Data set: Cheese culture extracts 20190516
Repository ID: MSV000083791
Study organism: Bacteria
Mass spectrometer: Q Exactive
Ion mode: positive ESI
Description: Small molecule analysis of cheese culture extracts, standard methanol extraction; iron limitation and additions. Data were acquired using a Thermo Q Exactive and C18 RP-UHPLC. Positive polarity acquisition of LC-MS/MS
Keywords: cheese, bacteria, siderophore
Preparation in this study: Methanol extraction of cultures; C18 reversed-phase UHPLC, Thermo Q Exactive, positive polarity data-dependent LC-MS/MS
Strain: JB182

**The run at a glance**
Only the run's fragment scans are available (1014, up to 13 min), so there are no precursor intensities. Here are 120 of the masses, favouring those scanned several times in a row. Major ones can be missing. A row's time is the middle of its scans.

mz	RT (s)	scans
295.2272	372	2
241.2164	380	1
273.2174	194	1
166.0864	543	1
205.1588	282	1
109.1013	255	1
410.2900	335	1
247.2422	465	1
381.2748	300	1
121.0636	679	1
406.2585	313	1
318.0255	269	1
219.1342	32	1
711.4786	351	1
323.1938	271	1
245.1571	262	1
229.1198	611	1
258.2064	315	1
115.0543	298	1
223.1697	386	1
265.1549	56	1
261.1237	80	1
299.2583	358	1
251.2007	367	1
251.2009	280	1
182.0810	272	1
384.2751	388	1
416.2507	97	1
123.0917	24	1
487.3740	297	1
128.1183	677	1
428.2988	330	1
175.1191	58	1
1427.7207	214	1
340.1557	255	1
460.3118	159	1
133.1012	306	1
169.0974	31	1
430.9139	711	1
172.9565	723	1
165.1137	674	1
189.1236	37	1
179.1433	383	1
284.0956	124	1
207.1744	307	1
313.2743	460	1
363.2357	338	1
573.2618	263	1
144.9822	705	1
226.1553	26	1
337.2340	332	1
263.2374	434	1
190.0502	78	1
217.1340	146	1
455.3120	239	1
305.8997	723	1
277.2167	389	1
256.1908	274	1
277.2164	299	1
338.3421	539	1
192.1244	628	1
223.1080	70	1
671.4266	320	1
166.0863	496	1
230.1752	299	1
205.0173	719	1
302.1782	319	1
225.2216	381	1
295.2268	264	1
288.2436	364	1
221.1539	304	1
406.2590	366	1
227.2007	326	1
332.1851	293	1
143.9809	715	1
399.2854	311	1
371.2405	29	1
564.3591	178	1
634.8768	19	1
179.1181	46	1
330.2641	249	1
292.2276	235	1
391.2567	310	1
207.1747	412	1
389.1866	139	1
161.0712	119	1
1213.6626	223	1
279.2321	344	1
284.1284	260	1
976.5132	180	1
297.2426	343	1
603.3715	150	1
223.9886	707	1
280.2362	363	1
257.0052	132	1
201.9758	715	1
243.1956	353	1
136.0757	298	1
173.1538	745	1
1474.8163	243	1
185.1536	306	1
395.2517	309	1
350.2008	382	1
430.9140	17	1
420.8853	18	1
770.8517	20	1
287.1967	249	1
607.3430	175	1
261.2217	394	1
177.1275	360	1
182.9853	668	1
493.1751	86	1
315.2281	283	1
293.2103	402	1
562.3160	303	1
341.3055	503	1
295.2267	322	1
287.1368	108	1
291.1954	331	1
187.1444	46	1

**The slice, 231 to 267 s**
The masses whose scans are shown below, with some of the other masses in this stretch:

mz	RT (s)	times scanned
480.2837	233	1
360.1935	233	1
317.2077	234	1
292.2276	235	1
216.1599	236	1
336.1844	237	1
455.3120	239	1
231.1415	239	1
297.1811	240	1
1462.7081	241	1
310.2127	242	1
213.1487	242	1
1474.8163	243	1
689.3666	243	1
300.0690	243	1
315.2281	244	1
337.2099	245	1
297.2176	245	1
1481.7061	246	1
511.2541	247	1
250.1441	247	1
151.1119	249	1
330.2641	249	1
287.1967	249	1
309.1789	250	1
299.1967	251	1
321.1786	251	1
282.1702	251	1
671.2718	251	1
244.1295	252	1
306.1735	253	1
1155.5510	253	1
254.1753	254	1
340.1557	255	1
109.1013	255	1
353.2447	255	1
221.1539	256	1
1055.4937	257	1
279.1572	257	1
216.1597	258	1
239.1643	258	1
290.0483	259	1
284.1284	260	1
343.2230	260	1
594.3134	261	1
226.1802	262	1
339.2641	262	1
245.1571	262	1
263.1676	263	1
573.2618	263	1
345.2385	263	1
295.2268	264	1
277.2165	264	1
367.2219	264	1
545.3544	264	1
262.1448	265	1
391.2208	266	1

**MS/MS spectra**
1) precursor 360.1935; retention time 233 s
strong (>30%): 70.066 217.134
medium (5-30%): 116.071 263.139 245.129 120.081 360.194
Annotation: [M+H]+ of C19H25N3O4; a weak lead is Pro-Phe-Pro, O=C(NC(Cc1ccccc1)C(=O)N1CCCC1C(=O)O)C1CCCN1 or something close to it. Likely class: Polypeptides.
Fragment ions:
- 70.066 = C4H8N+
- 116.071 = C5H10NO2+
- 120.081 = C8H10N+
- 217.134 = C13H17N2O+
- 245.129 = C14H17N2O2+
- 263.139 = C14H19N2O3+ (C5H7NO lost)
- 360.194 = C19H26N3O4+ (precursor)
Possible structures for C19H25N3O4 [M+H]+ (probability):
- Pro-Phe-Pro, O=C(NC(Cc1ccccc1)C(=O)N1CCCC1C(=O)O)C1CCCN1 44%
- Phe-Pro-Pro, NC(Cc1ccccc1)C(=O)N1CCCC1C(=O)N1CCCC1C(=O)O 5%
- something else 51%

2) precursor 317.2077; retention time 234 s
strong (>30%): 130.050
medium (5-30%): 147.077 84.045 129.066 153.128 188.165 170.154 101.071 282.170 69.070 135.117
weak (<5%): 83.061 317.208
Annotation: C15H29N2O5+; most likely C15H28N2O5 as [M+H]+. No structure assigned. Likely class: Carboxylic acids and derivatives.
Fragment ions:
- 69.070 = C5H9+
- 83.061 = C4H7N2+
- 84.045 = C4H6NO+
- 101.071 = C4H9N2O+
- 129.066 = C5H9N2O2+
- 130.050 = C5H8NO3+
- 135.117 = C10H15+
- 147.077 = C5H11N2O3+
- 153.128 = C10H17O+
- 170.154 = C10H20NO+
- 188.165 = C10H22NO2+
- 282.170 = C15H24NO4+ (H2O + NH3 lost)
- 317.208 = C15H29N2O5+ (precursor)
Possible structures for C15H28N2O5 [M+H]+ (probability):
- 3-hydroxydecanoyl glutamine, CCCCCCCC(O)CC(=O)NC(CCC(N)=O)C(=O)O (in silico) 12%
- NC(=O)CCC(NC(=O)CCCCCCCCCO)C(=O)O (in silico) 3%
- something else 85%

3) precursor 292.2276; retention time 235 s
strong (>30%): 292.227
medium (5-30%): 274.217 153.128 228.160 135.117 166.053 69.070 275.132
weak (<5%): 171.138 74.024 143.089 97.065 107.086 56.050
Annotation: C18H30NO2+; most likely C18H29NO2 as [M+H]+. No structure assigned.
Fragment ions:
- 56.050 = C3H6N+
- 69.070 = C5H9+
- 74.024 = C2H4NO2+
- 97.065 = C6H9O+
- 107.086 = C8H11+
- 135.117 = C10H15+
- 153.128 = C10H17O+
- 171.138 = C10H19O2+
- 274.217 = C18H28NO+ (H2O lost)
- 292.227 = C18H30NO2+ (precursor)

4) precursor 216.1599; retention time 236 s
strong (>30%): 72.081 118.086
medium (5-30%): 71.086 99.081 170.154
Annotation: C11H22NO3+; most likely C11H21NO3 as [M+H]+. No structure assigned. Likely class: Carboxylic acids and derivatives.
Fragment ions:
- 71.086 = C5H11+
- 72.081 = C4H10N+
- 99.081 = C6H11O+
- 118.086 = C5H12NO2+ (C6H10O lost)
- 170.154 = C10H20NO+ (CH2O2 lost)

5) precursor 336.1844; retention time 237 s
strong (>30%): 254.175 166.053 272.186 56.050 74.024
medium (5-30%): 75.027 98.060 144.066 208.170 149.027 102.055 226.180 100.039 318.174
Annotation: C15H30NO5S+; most likely C15H29NO5S as [M+H]+. No structure assigned. Likely class: Carboxylic acids and derivatives.
Fragment ions:
- 56.050 = C3H6N+
- 74.024 = C2H4NO2+
- 75.027 = C3H7S+
- 98.060 = C5H8NO+
- 100.039 = C4H6NO2+
- 102.055 = C4H8NO2+
- 144.066 = C6H10NO3+
- 149.027 = C5H9O3S+
- 166.053 = C5H12NO3S+
- 208.170 = C13H22NO+
- 226.180 = C13H24NO2+
- 254.175 = C14H24NO3+
- 272.186 = C14H26NO4+ (CH4OS lost)
- 318.174 = C15H28NO4S+ (H2O lost)
Possible structures for C15H29NO5S [M+H]+ (probability):
- CCCCCCCC(O)CC(=O)NC(CCS(C)=O)C(=O)O (in silico) 21%
- something else 79%

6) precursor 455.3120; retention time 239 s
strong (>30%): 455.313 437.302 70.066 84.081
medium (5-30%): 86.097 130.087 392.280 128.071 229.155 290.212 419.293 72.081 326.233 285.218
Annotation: C24H43N2O6+; most likely C24H42N2O6 as [M+H]+. No structure assigned.
Fragment ions:
- 70.066 = C4H8N+
- 72.081 = C4H10N+
- 84.081 = C5H10N+
- 86.097 = C5H12N+
- 128.071 = C6H10NO2+
- 130.087 = C6H12NO2+
- 229.155 = C11H21N2O3+
- 285.218 = C15H29N2O3+
- 290.212 = C18H28NO2+
- 326.233 = C18H32NO4+
- 392.280 = C23H38NO4+ (CH5NO2 lost)
- 419.293 = C24H39N2O4+ (2 H2O lost)
- 437.302 = C24H41N2O5+ (H2O lost)
- 455.313 = C24H43N2O6+ (precursor)

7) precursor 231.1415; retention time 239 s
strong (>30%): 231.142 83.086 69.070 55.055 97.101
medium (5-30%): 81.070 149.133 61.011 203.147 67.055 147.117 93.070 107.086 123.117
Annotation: Ion formula C12H23O2S+; adduct and structure open.
Fragment ions:
- 55.055 = C4H7+
- 61.011 = C2H5S+
- 67.055 = C5H7+
- 69.070 = C5H9+
- 81.070 = C6H9+
- 83.086 = C6H11+
- 93.070 = C7H9+
- 97.101 = C7H13+
- 107.086 = C8H11+
- 123.117 = C9H15+
- 147.117 = C11H15+
- 149.133 = C11H17+
- 203.147 = C11H23OS+ (CO lost)
- 231.142 = C12H23O2S+ (precursor)

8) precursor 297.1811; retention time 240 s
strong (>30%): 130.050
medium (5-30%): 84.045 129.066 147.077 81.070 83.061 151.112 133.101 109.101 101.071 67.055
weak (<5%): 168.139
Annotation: C15H25N2O4+; most likely C15H24N2O4 as [M+H]+. No structure assigned. Likely class: Carboxylic acids and derivatives.
Fragment ions:
- 67.055 = C5H7+
- 81.070 = C6H9+
- 83.061 = C4H7N2+
- 84.045 = C4H6NO+
- 101.071 = C4H9N2O+
- 109.101 = C8H13+
- 129.066 = C5H9N2O2+
- 130.050 = C5H8NO3+
- 133.101 = C10H13+
- 147.077 = C5H11N2O3+
- 151.112 = C10H15O+
- 168.139 = C10H18NO+

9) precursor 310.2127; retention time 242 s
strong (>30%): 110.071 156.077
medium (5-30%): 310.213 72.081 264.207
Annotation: Level 2: C10:0 N-Acyl Histidine | C16H27N3O3 | [M+H]+ | O=C(CCCCCCCCC)NC(Cc1c[nH]cn1)C(=O)O.
Fragment ions:
- 110.071 = C5H8N3+ histidine immonium
- 156.077 = C6H10N3O2+ (piece *NC(Cc1c[nH]cn1)C(=O)O)
- 264.207 = C15H26N3O+ (CH2O2 lost)
- 310.213 = C16H28N3O3+ (precursor)

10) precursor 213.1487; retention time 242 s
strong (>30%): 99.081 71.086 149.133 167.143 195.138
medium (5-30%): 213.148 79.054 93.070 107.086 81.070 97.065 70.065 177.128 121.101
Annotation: Ion formula C12H21O3+; adduct and structure open.
Fragment ions:
- 71.086 = C5H11+
- 79.054 = C6H7+
- 81.070 = C6H9+
- 93.070 = C7H9+
- 97.065 = C6H9O+
- 99.081 = C6H11O+
- 107.086 = C8H11+
- 121.101 = C9H13+ (C3H8O3 lost)
- 149.133 = C11H17+ (CH2O2 + H2O lost)
- 167.143 = C11H19O+ (CH2O2 lost)
- 177.128 = C12H17O+ (2 H2O lost)
- 195.138 = C12H19O2+ (H2O lost)
- 213.148 = C12H21O3+ (precursor)

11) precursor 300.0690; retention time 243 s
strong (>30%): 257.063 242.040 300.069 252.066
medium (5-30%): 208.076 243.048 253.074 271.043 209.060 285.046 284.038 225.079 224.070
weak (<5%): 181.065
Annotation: Ion formula C16H14NO3S+; adduct and structure open.
Fragment ions:
- 181.065 = C13H9O+
- 208.076 = C14H10NO+ (C2H4O2S lost)
- 209.060 = C14H9O2+ (C2H5NOS lost)
- 224.070 = C14H10NO2+ (C2H4OS lost)
- 242.040 = C14H10O2S+•
- 243.048 = C14H11O2S+ (C2H3NO lost)
- 252.066 = C15H10NO3+ (CH4S lost)
- 253.074 = C15H11NO3+•
- 257.063 = C15H13O2S+ (HNCO lost)
- 271.043 = C15H11O3S+ (CH3N lost)
- 284.038 = C15H10NO3S+ (CH4 lost)
- 285.046 = C15H11NO3S+•
- 300.069 = C16H14NO3S+ (precursor)

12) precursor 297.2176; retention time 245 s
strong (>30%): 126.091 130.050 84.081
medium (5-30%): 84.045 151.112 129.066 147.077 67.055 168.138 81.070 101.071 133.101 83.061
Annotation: Best ion formula, uncertain: C16H29N2O3+. A better scan would help confirm this.
Fragment ions:
- 67.055 = C5H7+
- 81.070 = C6H9+
- 83.061 = C4H7N2+
- 84.045 = C4H6NO+
- 84.081 = C5H10N+
- 101.071 = C4H9N2O+
- 126.091 = C7H12NO+
- 129.066 = C5H9N2O2+
- 130.050 = C5H8NO3+
- 133.101 = C10H13+
- 147.077 = C5H11N2O3+
- 151.112 = C10H15O+
- 168.138 = C10H18NO+

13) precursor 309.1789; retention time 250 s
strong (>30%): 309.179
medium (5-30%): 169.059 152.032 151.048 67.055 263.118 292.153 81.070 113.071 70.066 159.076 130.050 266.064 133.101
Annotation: C14H26N2NaO4+; most likely C14H26N2O4 as [M+Na]+. No structure assigned. Likely class: Carboxylic acids and derivatives.
Fragment ions:
- 67.055 = C5H7+
- 70.066 = C4H8N+
- 81.070 = C6H9+
- 113.071 = C5H9N2O+
- 130.050 = C5H8NO3+
- 133.101 = C10H13+
- 151.048 = C5H8N2NaO2+
- 152.032 = C5H7NNaO3+
- 159.076 = C6H11N2O3+
- 169.059 = C5H10N2NaO3+
- 292.153 = C14H23NNaO4+ (NH3 lost)
- 309.179 = C14H26N2NaO4+ (precursor)
Possible structures for C14H26N2O4 [M+Na]+ (probability):
- 5-amino-2-(nonanoylamino)-5-oxopentanoic acid, CCCCCCCCC(=O)NC(CCC(N)=O)C(=O)O (in silico) 12%
- CC(C)CCCCCC(=O)NC(CCC(N)=O)C(=O)O (in silico) 3%
- something else 85%

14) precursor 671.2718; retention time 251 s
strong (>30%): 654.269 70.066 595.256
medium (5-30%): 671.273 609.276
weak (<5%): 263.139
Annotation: Best ion formula, uncertain: C36H39N4O9+.
Fragment ions:
- 70.066 = C4H8N+
- 263.139 = C14H19N2O3+
- 595.256 = C34H35N4O6+ (C2H4O3 lost)
- 654.269 = C36H38N4O8+•
- 671.273 = C36H39N4O9+ (precursor)

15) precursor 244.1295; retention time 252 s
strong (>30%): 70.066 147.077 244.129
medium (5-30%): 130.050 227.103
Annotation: [M+H]+ of C10H17N3O4; probably Pro-Gln, NC(=O)CCC(NC(=O)C1CCCN1)C(=O)O or a near isomer. Likely class: Carboxylic acids and derivatives.
Fragment ions:
- 70.066 = C4H8N+
- 130.050 = C5H8NO3+
- 147.077 = C5H11N2O3+ (C5H7NO lost)
- 227.103 = C10H15N2O4+ (NH3 lost)
- 244.129 = C10H18N3O4+ (precursor)

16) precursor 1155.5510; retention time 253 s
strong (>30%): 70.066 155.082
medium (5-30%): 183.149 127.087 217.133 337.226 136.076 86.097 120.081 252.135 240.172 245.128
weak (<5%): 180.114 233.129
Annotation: By mass alone: 155.082 C7H11N2O2+, 136.076 C8H10NO+, 127.087 C6H11N2O+, 120.081 C8H10N+, 86.097 C5H12N+, 70.066 C4H8N+. Often a marker: 70.066 (proline immonium); isomers are possible.

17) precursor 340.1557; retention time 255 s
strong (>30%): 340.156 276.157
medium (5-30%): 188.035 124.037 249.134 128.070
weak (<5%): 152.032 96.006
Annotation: Best ion formula, uncertain: C15H27NNaO4S+. Another ion of the same compound would help confirm this.
Fragment ions:
- 96.006 = C2H3NNaO2+
- 124.037 = C4H7NNaO2+
- 128.070 = C6H10NO2+
- 152.032 = C5H7NNaO3+
- 188.035 = C5H11NNaO3S+
- 276.157 = C14H23NNaO3+ (CH4OS lost)
- 340.156 = C15H27NNaO4S+ (precursor)

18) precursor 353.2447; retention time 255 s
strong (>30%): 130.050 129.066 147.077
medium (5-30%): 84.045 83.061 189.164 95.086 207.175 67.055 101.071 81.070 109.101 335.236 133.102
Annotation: C19H33N2O4+; most likely C19H32N2O4 as [M+H]+. No structure assigned. Likely class: Carboxylic acids and derivatives.
Fragment ions:
- 67.055 = C5H7+
- 81.070 = C6H9+
- 83.061 = C4H7N2+
- 84.045 = C4H6NO+
- 95.086 = C7H11+
- 101.071 = C4H9N2O+
- 109.101 = C8H13+
- 129.066 = C5H9N2O2+
- 130.050 = C5H8NO3+
- 133.102 = C10H13+
- 147.077 = C5H11N2O3+
- 189.164 = C14H21+
- 207.175 = C14H23O+

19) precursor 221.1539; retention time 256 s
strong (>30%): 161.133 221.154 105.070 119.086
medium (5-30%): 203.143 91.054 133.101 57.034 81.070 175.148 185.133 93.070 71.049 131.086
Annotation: Tentatively the lipid FA 14:3;O (C14H22O3, [M+H-H2O]+).
Fragment ions:
- 57.034 = C3H5O+
- 71.049 = C4H7O+
- 81.070 = C6H9+
- 91.054 = C7H7+
- 93.070 = C7H9+
- 105.070 = C8H9+
- 119.086 = C9H11+
- 131.086 = C10H11+ (C4H10O2 lost)
- 133.101 = C10H13+ (C4H8O2 lost)
- 161.133 = C12H17+ (C2H4O2 lost)
- 175.148 = C13H19+ (CH2O2 lost)
- 185.133 = C14H17+ (2 H2O lost)
- 203.143 = C14H19O+ (H2O lost)
- 221.154 = C14H21O2+ (precursor)

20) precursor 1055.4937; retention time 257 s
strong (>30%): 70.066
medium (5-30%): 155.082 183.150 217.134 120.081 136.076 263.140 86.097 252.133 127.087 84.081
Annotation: By mass alone: 155.082 C7H11N2O2+, 136.076 C8H10NO+, 127.087 C6H11N2O+, 120.081 C8H10N+, 86.097 C5H12N+, 84.081 C5H10N+, 70.066 C4H8N+. Often a marker: 70.066 (proline immonium); isomers are possible.

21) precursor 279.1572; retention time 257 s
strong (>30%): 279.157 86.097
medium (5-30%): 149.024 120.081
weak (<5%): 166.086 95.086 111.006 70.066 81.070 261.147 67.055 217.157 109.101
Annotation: By mass alone: 120.081 C8H10N+, 95.086 C7H11+, 86.097 C5H12N+, 81.070 C6H9+, 70.066 C4H8N+. Often a marker: 120.081 (phenylalanine immonium), 86.097 (leucine or isoleucine immonium); isomers are possible. Formula candidates: C10H24N4O3P+ 0.34.

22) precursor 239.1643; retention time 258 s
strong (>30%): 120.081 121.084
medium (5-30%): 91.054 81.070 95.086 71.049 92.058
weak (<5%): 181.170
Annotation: Elutes with scan 19, and the two masses fit one molecule, C14H22O3, as [M+H-H2O]+ there and [M+H]+ here. Without that clue: By mass alone: 95.086 C7H11+, 91.054 C7H7+, 81.070 C6H9+, 71.049 C4H7O+.

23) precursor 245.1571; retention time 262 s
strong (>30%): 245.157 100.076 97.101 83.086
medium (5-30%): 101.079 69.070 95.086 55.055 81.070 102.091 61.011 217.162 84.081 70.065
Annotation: Mass differences fit CO to 217.162. By mass alone: 102.091 C5H12NO+, 97.101 C7H13+, 95.086 C7H11+, 83.086 C6H11+, 81.070 C6H9+, 69.070 C5H9+, 55.055 C4H7+.

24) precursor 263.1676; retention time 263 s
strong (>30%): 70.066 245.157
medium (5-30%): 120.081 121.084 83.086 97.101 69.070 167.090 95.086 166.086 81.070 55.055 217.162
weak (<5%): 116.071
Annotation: Mass differences fit H2O to 245.157. By mass alone: 97.101 C7H13+, 83.086 C6H11+, 69.070 C5H9+, 55.055 C4H7+.

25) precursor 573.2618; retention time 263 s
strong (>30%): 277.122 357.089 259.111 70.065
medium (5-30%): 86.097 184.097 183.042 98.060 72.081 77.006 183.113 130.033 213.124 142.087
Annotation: By mass alone: 98.060 C5H8NO+, 86.097 C5H12N+, 72.081 C4H10N+, 70.065 C4H8N+. Often a marker: 86.097 (leucine or isoleucine immonium), 70.065 (proline immonium); isomers are possible.

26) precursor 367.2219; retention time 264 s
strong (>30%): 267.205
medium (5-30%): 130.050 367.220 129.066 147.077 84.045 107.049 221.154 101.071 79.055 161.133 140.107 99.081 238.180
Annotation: Best ion formula, uncertain: C19H31N2O5+. A better scan would help confirm this.
Fragment ions:
- 79.055 = C6H7+
- 84.045 = C4H6NO+
- 99.081 = C6H11O+
- 101.071 = C4H9N2O+
- 107.049 = C7H7O+
- 129.066 = C5H9N2O2+
- 130.050 = C5H8NO3+
- 140.107 = C8H14NO+
- 147.077 = C5H11N2O3+
- 161.133 = C12H17+
- 221.154 = C14H21O2+
- 238.180 = C14H24NO2+
- 367.220 = C19H31N2O5+ (precursor)

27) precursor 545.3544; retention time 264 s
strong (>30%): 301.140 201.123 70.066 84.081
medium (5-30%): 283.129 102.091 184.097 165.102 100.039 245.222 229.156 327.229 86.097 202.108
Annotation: Best ion formula, uncertain: C26H49N4O8+.
Fragment ions:
- 70.066 = C4H8N+
- 84.081 = C5H10N+
- 86.097 = C5H12N+
- 100.039 = C4H6NO2+
- 102.091 = C5H12NO+
- 165.102 = C9H13N2O+
- 184.097 = C9H14NO3+
- 201.123 = C9H17N2O3+
- 202.108 = C9H16NO4+
- 245.222 = C13H29N2O2+
- 283.129 = C13H19N2O5+
- 301.140 = C13H21N2O6+
- 327.229 = C17H31N2O4+

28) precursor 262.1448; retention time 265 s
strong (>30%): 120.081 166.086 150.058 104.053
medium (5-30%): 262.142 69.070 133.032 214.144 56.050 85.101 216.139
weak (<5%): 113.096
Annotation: C15H20NO3+; most likely C15H19NO3 as [M+H]+. No structure assigned. Likely class: Carboxylic acids and derivatives.
Fragment ions:
- 56.050 = C3H6N+
- 69.070 = C5H9+
- 85.101 = C6H13+
- 113.096 = C7H13O+
- 120.081 = C8H10N+
- 166.086 = C9H12NO2+ (C6H8O lost)
- 216.139 = C14H18NO+ (CH2O2 lost)
- 262.142 = C15H20NO3+ (precursor)
Possible structures for C15H19NO3 [M+H]+ (probability):
- 2-(hex-5-enoylamino)-3-phenylpropanoic acid, C=CCCCC(=O)NC(Cc1ccccc1)C(=O)O 9%
- 2-(cyclopentanecarbonylamino)-3-phenylpropanoic acid, O=C(NC(Cc1ccccc1)C(=O)O)C1CCCC1 6%
- something else 85%

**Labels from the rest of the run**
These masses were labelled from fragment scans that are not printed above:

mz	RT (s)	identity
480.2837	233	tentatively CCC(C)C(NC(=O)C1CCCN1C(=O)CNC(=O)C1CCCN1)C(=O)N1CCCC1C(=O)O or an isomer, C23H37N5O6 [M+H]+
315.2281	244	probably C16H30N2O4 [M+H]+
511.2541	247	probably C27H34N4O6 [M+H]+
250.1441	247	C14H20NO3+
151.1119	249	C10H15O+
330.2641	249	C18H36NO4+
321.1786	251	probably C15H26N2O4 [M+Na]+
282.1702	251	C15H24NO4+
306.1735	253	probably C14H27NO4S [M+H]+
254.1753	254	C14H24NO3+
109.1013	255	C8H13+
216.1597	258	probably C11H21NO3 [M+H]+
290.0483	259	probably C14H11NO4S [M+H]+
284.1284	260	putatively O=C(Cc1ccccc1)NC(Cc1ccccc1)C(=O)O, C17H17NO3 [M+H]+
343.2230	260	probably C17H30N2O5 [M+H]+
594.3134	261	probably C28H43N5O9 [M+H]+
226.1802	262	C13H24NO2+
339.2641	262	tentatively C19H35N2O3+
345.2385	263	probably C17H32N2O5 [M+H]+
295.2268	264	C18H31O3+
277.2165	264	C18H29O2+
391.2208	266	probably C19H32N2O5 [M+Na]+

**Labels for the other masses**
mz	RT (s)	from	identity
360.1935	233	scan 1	tentatively Pro-Phe-Pro or an isomer, C19H25N3O4 [M+H]+
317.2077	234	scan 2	probably C15H28N2O5 [M+H]+
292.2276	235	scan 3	probably C18H29NO2 [M+H]+
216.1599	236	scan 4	probably C11H21NO3 [M+H]+
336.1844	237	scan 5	probably C15H29NO5S [M+H]+
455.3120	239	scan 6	probably C24H42N2O6 [M+H]+
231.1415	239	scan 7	C12H23O2S+
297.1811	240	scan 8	probably C15H24N2O4 [M+H]+
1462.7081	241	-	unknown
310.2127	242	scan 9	putatively C10:0 N-Acyl Histidine, C16H27N3O3 [M+H]+
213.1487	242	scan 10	C12H21O3+
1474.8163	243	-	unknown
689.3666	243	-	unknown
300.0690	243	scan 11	C16H14NO3S+
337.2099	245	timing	probably [M+Na]+ of the molecule that gives 315.2281 (C16H30N2O4)
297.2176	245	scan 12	tentatively C16H29N2O3+
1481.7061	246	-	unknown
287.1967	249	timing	probably [M+H]+ of the molecule that gives 309.1789 (C14H26N2O4)
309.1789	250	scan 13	probably C14H26N2O4 [M+Na]+
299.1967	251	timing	probably [M+H]+ of the molecule that gives 321.1786 (C15H26N2O4)
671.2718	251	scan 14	tentatively C36H39N4O9+
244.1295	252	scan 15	likely Pro-Gln or an isomer, C10H17N3O4 [M+H]+
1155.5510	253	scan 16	unknown
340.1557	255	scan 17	tentatively C15H27NNaO4S+
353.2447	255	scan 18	probably C19H32N2O4 [M+H]+
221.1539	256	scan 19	tentatively FA 14:3;O, C14H22O3 [M+H-H2O]+
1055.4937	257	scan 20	unknown
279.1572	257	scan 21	unknown
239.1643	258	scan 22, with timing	probably [M+H]+ of the molecule that gives 221.1539 (tentatively FA 14:3;O)
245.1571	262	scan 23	unknown
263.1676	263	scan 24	unknown
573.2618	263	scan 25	unknown
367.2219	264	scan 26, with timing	tentatively C19H31N2O5+, though it may just be [M+Na]+ of the molecule that gives 345.2385 (C17H32N2O5)
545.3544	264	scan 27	tentatively C26H49N4O8+
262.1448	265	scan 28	probably C15H19NO3 [M+H]+

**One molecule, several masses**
- At 244 s, 2 masses probably come from one molecule, C16H30N2O4: 315.2281 [M+H]+ and 337.2099 [M+Na]+.
- At 250 s, 2 masses probably come from one molecule, C14H26N2O4: 309.1789 [M+Na]+ and 287.1967 [M+H]+.
- At 251 s, 2 masses probably come from one molecule, C15H26N2O4: 321.1786 [M+Na]+ and 299.1967 [M+H]+.
- At 256 s, 2 masses probably come from one molecule, tentatively FA 14:3;O (C14H22O3): 221.1539 [M+H-H2O]+ and 239.1643 [M+H]+.